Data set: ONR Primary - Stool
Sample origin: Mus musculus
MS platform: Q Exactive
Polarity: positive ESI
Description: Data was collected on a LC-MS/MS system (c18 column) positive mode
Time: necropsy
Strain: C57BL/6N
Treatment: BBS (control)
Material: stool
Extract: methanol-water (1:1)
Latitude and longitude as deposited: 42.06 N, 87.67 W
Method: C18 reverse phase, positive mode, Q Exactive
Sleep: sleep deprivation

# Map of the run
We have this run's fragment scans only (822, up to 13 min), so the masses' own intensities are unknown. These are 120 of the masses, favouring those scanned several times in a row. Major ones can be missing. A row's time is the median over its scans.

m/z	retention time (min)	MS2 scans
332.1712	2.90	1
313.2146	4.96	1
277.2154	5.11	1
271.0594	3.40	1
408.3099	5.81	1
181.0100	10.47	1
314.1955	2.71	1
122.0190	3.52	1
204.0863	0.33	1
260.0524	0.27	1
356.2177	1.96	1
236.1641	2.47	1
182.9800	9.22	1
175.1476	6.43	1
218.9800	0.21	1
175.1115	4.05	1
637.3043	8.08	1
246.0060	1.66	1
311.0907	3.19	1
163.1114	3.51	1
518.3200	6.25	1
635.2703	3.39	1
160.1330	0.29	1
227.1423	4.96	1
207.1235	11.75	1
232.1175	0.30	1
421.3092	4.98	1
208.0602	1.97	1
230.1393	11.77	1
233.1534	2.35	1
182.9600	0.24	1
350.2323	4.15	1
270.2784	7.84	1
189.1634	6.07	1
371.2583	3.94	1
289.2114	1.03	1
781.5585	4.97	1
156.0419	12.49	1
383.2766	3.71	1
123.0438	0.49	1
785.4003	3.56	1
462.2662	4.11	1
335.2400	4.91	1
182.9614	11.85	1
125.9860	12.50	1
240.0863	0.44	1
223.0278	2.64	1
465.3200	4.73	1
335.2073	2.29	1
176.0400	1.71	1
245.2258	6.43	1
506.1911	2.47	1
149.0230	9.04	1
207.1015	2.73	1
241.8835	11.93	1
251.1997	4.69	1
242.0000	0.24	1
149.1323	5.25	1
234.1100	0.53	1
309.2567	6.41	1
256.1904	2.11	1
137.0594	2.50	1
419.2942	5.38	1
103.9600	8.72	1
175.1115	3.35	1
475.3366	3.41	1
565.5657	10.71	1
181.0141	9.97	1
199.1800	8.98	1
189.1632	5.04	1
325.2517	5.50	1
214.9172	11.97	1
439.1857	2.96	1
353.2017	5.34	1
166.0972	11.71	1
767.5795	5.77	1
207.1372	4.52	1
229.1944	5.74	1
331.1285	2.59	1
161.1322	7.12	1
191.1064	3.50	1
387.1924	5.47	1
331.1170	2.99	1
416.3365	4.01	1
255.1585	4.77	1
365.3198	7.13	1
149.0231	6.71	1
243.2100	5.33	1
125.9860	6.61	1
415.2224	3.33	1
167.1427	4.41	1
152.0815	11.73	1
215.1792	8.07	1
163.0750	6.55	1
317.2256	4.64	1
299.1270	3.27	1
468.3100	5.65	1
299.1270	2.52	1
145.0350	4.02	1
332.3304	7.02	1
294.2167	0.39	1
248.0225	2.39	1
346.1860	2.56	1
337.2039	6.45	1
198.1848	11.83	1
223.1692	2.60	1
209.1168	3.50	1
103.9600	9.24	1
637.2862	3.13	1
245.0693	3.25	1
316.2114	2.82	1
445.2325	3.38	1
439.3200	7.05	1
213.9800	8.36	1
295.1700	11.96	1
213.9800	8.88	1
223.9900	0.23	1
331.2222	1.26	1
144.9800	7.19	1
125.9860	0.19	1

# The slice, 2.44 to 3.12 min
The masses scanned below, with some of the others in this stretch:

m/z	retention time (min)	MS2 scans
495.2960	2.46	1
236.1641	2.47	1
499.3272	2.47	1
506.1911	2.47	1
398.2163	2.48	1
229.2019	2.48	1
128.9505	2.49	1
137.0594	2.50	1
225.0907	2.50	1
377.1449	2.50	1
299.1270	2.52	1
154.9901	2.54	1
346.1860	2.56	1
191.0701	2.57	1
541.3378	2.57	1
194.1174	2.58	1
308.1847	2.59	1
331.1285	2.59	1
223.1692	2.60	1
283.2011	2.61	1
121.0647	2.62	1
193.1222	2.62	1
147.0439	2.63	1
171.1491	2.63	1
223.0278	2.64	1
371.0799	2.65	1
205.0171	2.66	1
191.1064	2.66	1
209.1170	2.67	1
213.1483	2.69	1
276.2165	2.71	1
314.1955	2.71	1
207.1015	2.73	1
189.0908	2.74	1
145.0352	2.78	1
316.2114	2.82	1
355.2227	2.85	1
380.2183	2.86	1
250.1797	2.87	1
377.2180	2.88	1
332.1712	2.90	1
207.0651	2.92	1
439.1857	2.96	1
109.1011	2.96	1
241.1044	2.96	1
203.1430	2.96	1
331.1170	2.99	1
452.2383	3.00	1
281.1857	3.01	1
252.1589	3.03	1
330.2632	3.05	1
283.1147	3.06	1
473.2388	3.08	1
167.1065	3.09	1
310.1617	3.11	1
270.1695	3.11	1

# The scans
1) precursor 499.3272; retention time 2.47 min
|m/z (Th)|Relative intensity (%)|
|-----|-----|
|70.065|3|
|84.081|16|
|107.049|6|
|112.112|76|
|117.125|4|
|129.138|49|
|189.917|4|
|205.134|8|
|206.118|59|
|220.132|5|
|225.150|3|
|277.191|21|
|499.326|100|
[M+H]+ of C28H42N4O4; a weak lead is O=C(CCc1ccccc1O)NCCCNCCCCNCCCNC(=O)CCc1ccccc1O or something close to it. Likely class: Phenols.
Ranked candidates for C28H42N4O4 [M+H]+: O=C(CCc1ccccc1O)NCCCNCCCCNCCCNC(=O)CCc1ccccc1O (0.17) | NCCCNCCCCN(CCCNC(=O)CCc1ccc(O)cc1)C(=O)CCc1ccc(O)cc1 (in silico) (0.07) | O=C(CCc1ccc(O)cc1)NCCCNCCCCNCCCNC(=O)CCc1ccc(O)cc1 (0.04) | none of these (0.72)
Peak formulas, by exact mass: 70.065: C4H8N+ | 84.081: C5H10N+ | 107.049: C7H7O+ | 112.112: C7H14N+ | 129.138: C7H17N2+ | 205.134: C12H17N2O+ | 206.118: C12H16NO2+ | 220.132: C13H18NO2+ | 277.191: C16H25N2O2+ | 499.326: C28H43N4O4+ (precursor)

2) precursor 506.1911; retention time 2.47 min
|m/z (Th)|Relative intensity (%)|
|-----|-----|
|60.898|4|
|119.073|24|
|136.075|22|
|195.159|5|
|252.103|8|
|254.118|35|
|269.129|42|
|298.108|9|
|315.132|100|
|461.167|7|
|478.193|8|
Likely formula C27H27N3O7 ([M+H]+, ion C27H28N3O7+). Likely class: Carboxylic acids and derivatives.
Peak formulas, by exact mass: 119.073: C8H9N+• | 136.075: C8H10NO+ | 254.118: C16H16NO2+ | 269.129: C16H17N2O2+ | 315.132: C17H19N2O4+

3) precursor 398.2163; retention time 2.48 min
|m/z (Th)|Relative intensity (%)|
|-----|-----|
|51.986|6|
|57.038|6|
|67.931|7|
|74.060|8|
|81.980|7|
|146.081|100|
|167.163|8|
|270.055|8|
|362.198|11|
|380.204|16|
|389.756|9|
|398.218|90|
Tentative formulas, best first: C20H32NO7+ 0.68. The first would be C20H31NO7 as [M+H]+. If C20H32NO7+: assigned product ions: 146.081 C6H12NO3+, 74.060 C3H8NO+.

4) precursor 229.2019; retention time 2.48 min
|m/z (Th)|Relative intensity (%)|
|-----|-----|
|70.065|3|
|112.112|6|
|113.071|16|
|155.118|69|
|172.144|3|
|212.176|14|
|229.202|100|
Likely formula C11H24N4O ([M+H]+, ion C11H25N4O+).
Ranked candidates for C11H24N4O [M+H]+: NCCCNCCCCN1CCCNC1=O (in silico) (0.15) | N-(3-aminopropyl)-N'-(3-isocyanatopropyl)butane-1,4-diamine, NCCCNCCCCNCCCN=C=O (0.03) | none of these (0.82)
Peak formulas, by exact mass: 70.065: C4H8N+ | 112.112: C7H14N+ | 113.071: C5H9N2O+ | 155.118: C8H15N2O+ (loss of C3H10N2) | 172.144: C8H18N3O+ (loss of C3H7N) | 212.176: C11H22N3O+ (loss of NH3) | 229.202: C11H25N4O+ (precursor)

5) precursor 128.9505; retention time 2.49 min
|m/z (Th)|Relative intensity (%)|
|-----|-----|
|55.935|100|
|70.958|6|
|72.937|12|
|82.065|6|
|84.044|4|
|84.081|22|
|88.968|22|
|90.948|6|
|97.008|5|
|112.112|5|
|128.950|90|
Likely inorganic or metal-containing ion.

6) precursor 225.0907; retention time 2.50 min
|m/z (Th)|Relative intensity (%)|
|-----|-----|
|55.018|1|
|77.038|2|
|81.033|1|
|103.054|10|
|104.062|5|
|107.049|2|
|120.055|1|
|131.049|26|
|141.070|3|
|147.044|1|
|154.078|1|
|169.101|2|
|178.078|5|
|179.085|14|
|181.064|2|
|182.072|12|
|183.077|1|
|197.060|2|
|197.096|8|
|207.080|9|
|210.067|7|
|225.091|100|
The ion is C15H13O2+.
Peak formulas, by exact mass: 55.018: C3H3O+ | 77.038: C6H5+ | 81.033: C5H5O+ | 103.054: C8H7+ | 104.062: C8H8+• | 107.049: C7H7O+ | 131.049: C9H7O+ (loss of C6H6O) | 141.070: C11H9+ (loss of C4H4O2) | 147.044: C9H7O2+ (loss of C6H6) | 169.101: C13H13+ (loss of C2O2) | 178.078: C14H10+• | 179.085: C14H11+ (loss of CH2O2) | 181.064: C13H9O+ (loss of C2H4O) | 182.072: C13H10O+• | 197.060: C13H9O2+ (loss of C2H4) | 197.096: C14H13O+ (loss of CO) | 207.080: C15H11O+ (loss of H2O) | 210.067: C14H10O2+• | 225.091: C15H13O2+ (precursor)

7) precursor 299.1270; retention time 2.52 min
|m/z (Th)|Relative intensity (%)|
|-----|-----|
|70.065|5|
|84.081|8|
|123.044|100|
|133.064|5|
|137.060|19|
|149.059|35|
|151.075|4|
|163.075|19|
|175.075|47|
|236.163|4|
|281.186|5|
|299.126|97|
The ion is C18H19O4+.
Peak formulas, by exact mass: 123.044: C7H7O2+ | 133.064: C9H9O+ | 137.060: C8H9O2+ | 149.059: C9H9O2+ | 151.075: C9H11O2+ | 163.075: C10H11O2+ | 175.075: C11H11O2+ | 299.126: C18H19O4+ (precursor)

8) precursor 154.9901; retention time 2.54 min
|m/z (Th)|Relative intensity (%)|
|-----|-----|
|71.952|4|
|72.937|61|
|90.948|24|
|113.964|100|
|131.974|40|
Likely inorganic or metal-containing ion.

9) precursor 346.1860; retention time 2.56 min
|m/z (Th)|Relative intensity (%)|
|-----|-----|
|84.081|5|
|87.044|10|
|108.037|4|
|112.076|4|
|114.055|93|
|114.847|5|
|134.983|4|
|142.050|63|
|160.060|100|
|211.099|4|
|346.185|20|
Low-mass fragments fit 142.050 C6H8NO3+, 114.055 C5H8NO2+, 87.044 C4H7O2+, 84.081 C5H10N+.

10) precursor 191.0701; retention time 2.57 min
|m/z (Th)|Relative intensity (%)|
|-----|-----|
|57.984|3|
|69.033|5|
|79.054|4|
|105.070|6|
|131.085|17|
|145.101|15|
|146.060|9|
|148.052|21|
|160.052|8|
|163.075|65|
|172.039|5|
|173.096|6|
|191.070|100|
The ion is C11H11O3+. Likely class: Cinnamic acids and derivatives.
Peak formulas, by exact mass: 69.033: C4H5O+ | 79.054: C6H7+ | 105.070: C8H9+ (loss of C3H2O3) | 148.052: C9H8O2+• | 160.052: C10H8O2+• | 163.075: C10H11O2+ (loss of CO) | 191.070: C11H11O3+ (precursor)

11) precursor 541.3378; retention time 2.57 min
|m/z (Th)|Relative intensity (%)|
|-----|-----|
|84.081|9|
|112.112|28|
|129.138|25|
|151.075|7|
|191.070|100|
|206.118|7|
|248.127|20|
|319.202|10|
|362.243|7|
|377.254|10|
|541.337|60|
Likely formula C30H44N4O5 ([M+H]+, ion C30H45N4O5+).
Peak formulas, by exact mass: 84.081: C5H10N+ | 112.112: C7H14N+ | 129.138: C7H17N2+ | 151.075: C9H11O2+ | 191.070: C11H11O3+ | 206.118: C12H16NO2+ | 248.127: C14H18NO3+ | 319.202: C18H27N2O3+ | 362.243: C20H32N3O3+ | 377.254: C20H33N4O3+ | 541.337: C30H45N4O5+ (precursor)

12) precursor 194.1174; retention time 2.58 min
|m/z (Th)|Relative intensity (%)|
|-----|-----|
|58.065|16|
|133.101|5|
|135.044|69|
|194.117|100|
[M]+ of C11H16NO2; a weak lead is (4-carboxyphenyl)methyl-trimethylazanium, C[N+](C)(C)Cc1ccc(C(=O)O)cc1 or something close to it.
Ranked candidates for C11H16NO2 [M]+: (4-carboxyphenyl)methyl-trimethylazanium, C[N+](C)(C)Cc1ccc(C(=O)O)cc1 (0.49) | (3-carboxyphenyl)methyl-trimethylazanium, C[N+](C)(C)Cc1cccc(C(=O)O)c1 (0.06) | none of these (0.45)
Peak formulas, by exact mass: 58.065: C3H8N+ | 133.101: C10H13+ (loss of CH3NO2) | 135.044: C8H7O2+ (loss of C3H9N) | 194.117: C11H16NO2+ (precursor)

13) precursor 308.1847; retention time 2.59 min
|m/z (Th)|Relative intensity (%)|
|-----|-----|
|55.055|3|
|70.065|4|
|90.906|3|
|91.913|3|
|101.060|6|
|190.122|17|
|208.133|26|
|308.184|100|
Ion formula probably C17H26NO4+.
Peak formulas, by exact mass: 55.055: C4H7+ | 70.065: C4H8N+ | 101.060: C5H9O2+ | 190.122: C12H16NO+ | 208.133: C12H18NO2+ | 308.184: C17H26NO4+ (precursor)

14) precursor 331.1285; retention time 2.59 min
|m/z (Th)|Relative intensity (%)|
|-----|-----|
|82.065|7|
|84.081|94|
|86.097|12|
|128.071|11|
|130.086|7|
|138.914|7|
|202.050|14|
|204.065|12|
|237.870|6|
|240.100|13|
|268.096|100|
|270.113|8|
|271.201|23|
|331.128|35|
Ion formula probably C17H19N2O5+. This ion alone may not settle the call.
Peak formulas, by exact mass: 82.065: C5H8N+ | 84.081: C5H10N+ | 86.097: C5H12N+ | 128.071: C6H10NO2+ | 130.086: C6H12NO2+ | 202.050: C11H8NO3+ | 204.065: C11H10NO3+ | 268.096: C16H14NO3+ (loss of CH5NO2) | 270.113: C16H16NO3+ (loss of CH3NO2) | 331.128: C17H19N2O5+ (precursor)

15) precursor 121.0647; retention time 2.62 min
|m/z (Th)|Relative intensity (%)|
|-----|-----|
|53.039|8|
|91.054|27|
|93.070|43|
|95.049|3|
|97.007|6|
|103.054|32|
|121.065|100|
The ion is C8H9O+. Likely class: Benzene and substituted derivatives.
Peak formulas, by exact mass: 53.039: C4H5+ (loss of C4H4O) | 91.054: C7H7+ (loss of CH2O) | 93.070: C7H9+ (loss of CO) | 95.049: C6H7O+ (loss of C2H2) | 103.054: C8H7+ (loss of H2O) | 121.065: C8H9O+ (precursor)

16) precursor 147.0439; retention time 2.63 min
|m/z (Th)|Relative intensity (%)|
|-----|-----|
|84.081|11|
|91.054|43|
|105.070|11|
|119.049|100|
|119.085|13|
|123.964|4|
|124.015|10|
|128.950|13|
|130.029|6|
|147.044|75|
Precursor loses CO to 119.049. Low-mass fragments fit 91.054 C7H7+, 84.081 C5H10N+.

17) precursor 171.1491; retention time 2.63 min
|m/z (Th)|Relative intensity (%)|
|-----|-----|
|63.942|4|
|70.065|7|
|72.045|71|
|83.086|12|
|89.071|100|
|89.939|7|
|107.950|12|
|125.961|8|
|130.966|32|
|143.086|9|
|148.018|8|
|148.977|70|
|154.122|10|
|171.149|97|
[M+H]+ of C9H18N2O; best candidate, uncertain: 3-Cyclohexyl-1,1-dimethylurea, CN(C)C(=O)NC1CCCCC1.
Ranked candidates for C9H18N2O [M+H]+: 3-Cyclohexyl-1,1-dimethylurea, CN(C)C(=O)NC1CCCCC1 (0.59) | none of these (0.41)
Peak formulas, by exact mass: 70.065: C4H8N+ | 72.045: C3H6NO+ (loss of C6H13N) | 83.086: C6H11+ (loss of C3H8N2O) | 89.071: C3H9N2O+ (loss of C6H10) | 154.122: C9H16NO+ (loss of NH3) | 171.149: C9H19N2O+ (precursor)

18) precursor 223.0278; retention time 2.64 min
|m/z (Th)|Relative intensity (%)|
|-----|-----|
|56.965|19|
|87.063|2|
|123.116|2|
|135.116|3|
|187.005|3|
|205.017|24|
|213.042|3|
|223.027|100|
Reads as calcium adduct ion (CaC9H11O4+).

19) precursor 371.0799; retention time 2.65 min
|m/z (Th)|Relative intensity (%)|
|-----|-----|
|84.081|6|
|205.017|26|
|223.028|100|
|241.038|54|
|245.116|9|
Likely metal adduct ion.

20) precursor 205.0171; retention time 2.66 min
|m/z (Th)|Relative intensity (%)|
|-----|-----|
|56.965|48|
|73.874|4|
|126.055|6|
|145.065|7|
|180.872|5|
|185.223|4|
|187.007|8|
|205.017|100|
Reads as calcium adduct ion (CaC9H9O3+).

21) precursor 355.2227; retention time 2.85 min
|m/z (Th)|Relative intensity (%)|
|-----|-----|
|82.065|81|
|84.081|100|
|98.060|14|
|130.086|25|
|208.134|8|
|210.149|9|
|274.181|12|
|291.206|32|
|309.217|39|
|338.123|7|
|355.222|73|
Ion formula probably C18H31N2O5+. This ion alone may not settle the call.
Peak formulas, by exact mass: 82.065: C5H8N+ | 84.081: C5H10N+ | 98.060: C5H8NO+ | 130.086: C6H12NO2+ | 208.134: C12H18NO2+ | 210.149: C12H20NO2+ | 274.181: C17H24NO2+ | 291.206: C17H27N2O2+ (loss of CH2O2 + H2O) | 309.217: C17H29N2O3+ (loss of CH2O2) | 355.222: C18H31N2O5+ (precursor)

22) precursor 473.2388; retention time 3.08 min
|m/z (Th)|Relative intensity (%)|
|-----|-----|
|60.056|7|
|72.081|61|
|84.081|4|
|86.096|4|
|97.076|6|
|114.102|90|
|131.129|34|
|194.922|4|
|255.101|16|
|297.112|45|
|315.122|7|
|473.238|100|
Likely formula C24H32N4O6 ([M+H]+, ion C24H33N4O6+). A better scan would help confirm this.
Peak formulas, by exact mass: 72.081: C4H10N+ | 84.081: C5H10N+ | 86.096: C5H12N+ | 97.076: C5H9N2+ | 114.102: C5H12N3+ | 131.129: C5H15N4+ | 255.101: C16H15O3+ | 297.112: C18H17O4+ | 315.122: C18H19O5+ | 473.238: C24H33N4O6+ (precursor)

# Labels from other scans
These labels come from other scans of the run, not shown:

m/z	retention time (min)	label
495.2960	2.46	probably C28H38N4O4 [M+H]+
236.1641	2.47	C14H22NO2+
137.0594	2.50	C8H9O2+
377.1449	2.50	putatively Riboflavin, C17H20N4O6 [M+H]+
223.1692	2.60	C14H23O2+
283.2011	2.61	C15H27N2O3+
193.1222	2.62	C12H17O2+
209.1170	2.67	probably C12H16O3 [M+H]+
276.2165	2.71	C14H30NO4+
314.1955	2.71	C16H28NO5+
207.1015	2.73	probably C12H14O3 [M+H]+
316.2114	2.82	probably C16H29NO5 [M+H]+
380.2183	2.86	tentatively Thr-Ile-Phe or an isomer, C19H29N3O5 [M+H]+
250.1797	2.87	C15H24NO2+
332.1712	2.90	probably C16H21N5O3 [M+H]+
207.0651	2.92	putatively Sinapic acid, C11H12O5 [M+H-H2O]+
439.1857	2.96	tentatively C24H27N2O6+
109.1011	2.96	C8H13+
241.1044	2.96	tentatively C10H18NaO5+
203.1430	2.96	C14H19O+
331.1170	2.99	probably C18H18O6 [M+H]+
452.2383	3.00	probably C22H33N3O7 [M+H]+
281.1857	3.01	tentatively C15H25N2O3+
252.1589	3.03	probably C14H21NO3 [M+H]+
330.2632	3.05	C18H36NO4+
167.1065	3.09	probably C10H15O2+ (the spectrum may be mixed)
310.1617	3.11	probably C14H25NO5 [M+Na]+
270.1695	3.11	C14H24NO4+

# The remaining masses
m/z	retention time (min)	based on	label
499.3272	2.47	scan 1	tentatively O=C(CCc1ccccc1O)NCCCNCCCCNCCCNC(=O)CCc1ccccc1O or an isomer, C28H42N4O4 [M+H]+
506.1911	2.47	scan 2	probably C27H27N3O7 [M+H]+
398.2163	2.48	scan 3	unknown
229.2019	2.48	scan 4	probably C11H24N4O [M+H]+
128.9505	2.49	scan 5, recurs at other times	probably an inorganic or metal-containing ion (perhaps background, or a peak's tail)
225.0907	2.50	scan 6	C15H13O2+
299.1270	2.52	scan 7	C18H19O4+
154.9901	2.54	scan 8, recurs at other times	probably an inorganic or metal-containing ion (perhaps background, or a peak's tail)
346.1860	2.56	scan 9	unknown
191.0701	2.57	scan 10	C11H11O3+
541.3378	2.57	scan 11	probably C30H44N4O5 [M+H]+
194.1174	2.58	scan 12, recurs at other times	tentatively (4-carboxyphenyl)methyl-trimethylazanium or an isomer, C11H16NO2 [M]+, usually a lab contaminant (perhaps background, or a peak's tail)
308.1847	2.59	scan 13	tentatively C17H26NO4+
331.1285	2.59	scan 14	tentatively C17H19N2O5+
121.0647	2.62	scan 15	C8H9O+
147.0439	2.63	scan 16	unknown
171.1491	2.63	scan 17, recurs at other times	tentatively 3-Cyclohexyl-1,1-dimethylurea, C9H18N2O [M+H]+ (perhaps background, or a peak's tail)
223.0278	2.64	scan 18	probably a calcium adduct ion
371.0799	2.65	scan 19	probably a metal adduct ion
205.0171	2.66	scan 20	probably a calcium adduct ion
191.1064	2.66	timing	probably [M+H-H2O]+ of the molecule that gives 209.1170 (C12H16O3)
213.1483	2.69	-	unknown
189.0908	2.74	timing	probably [M+H-H2O]+ of the molecule that gives 207.1015 (C12H14O3)
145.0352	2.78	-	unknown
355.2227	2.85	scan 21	tentatively C18H31N2O5+
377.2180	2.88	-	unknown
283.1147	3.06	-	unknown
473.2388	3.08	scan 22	probably C24H32N4O6 [M+H]+

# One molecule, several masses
- At 2.67 min, 2 masses probably come from one molecule, C12H16O3: 209.1170 [M+H]+ and 191.1064 [M+H-H2O]+.
- At 2.73 min, 2 masses probably come from one molecule, C12H14O3: 207.1015 [M+H]+ and 189.0908 [M+H-H2O]+.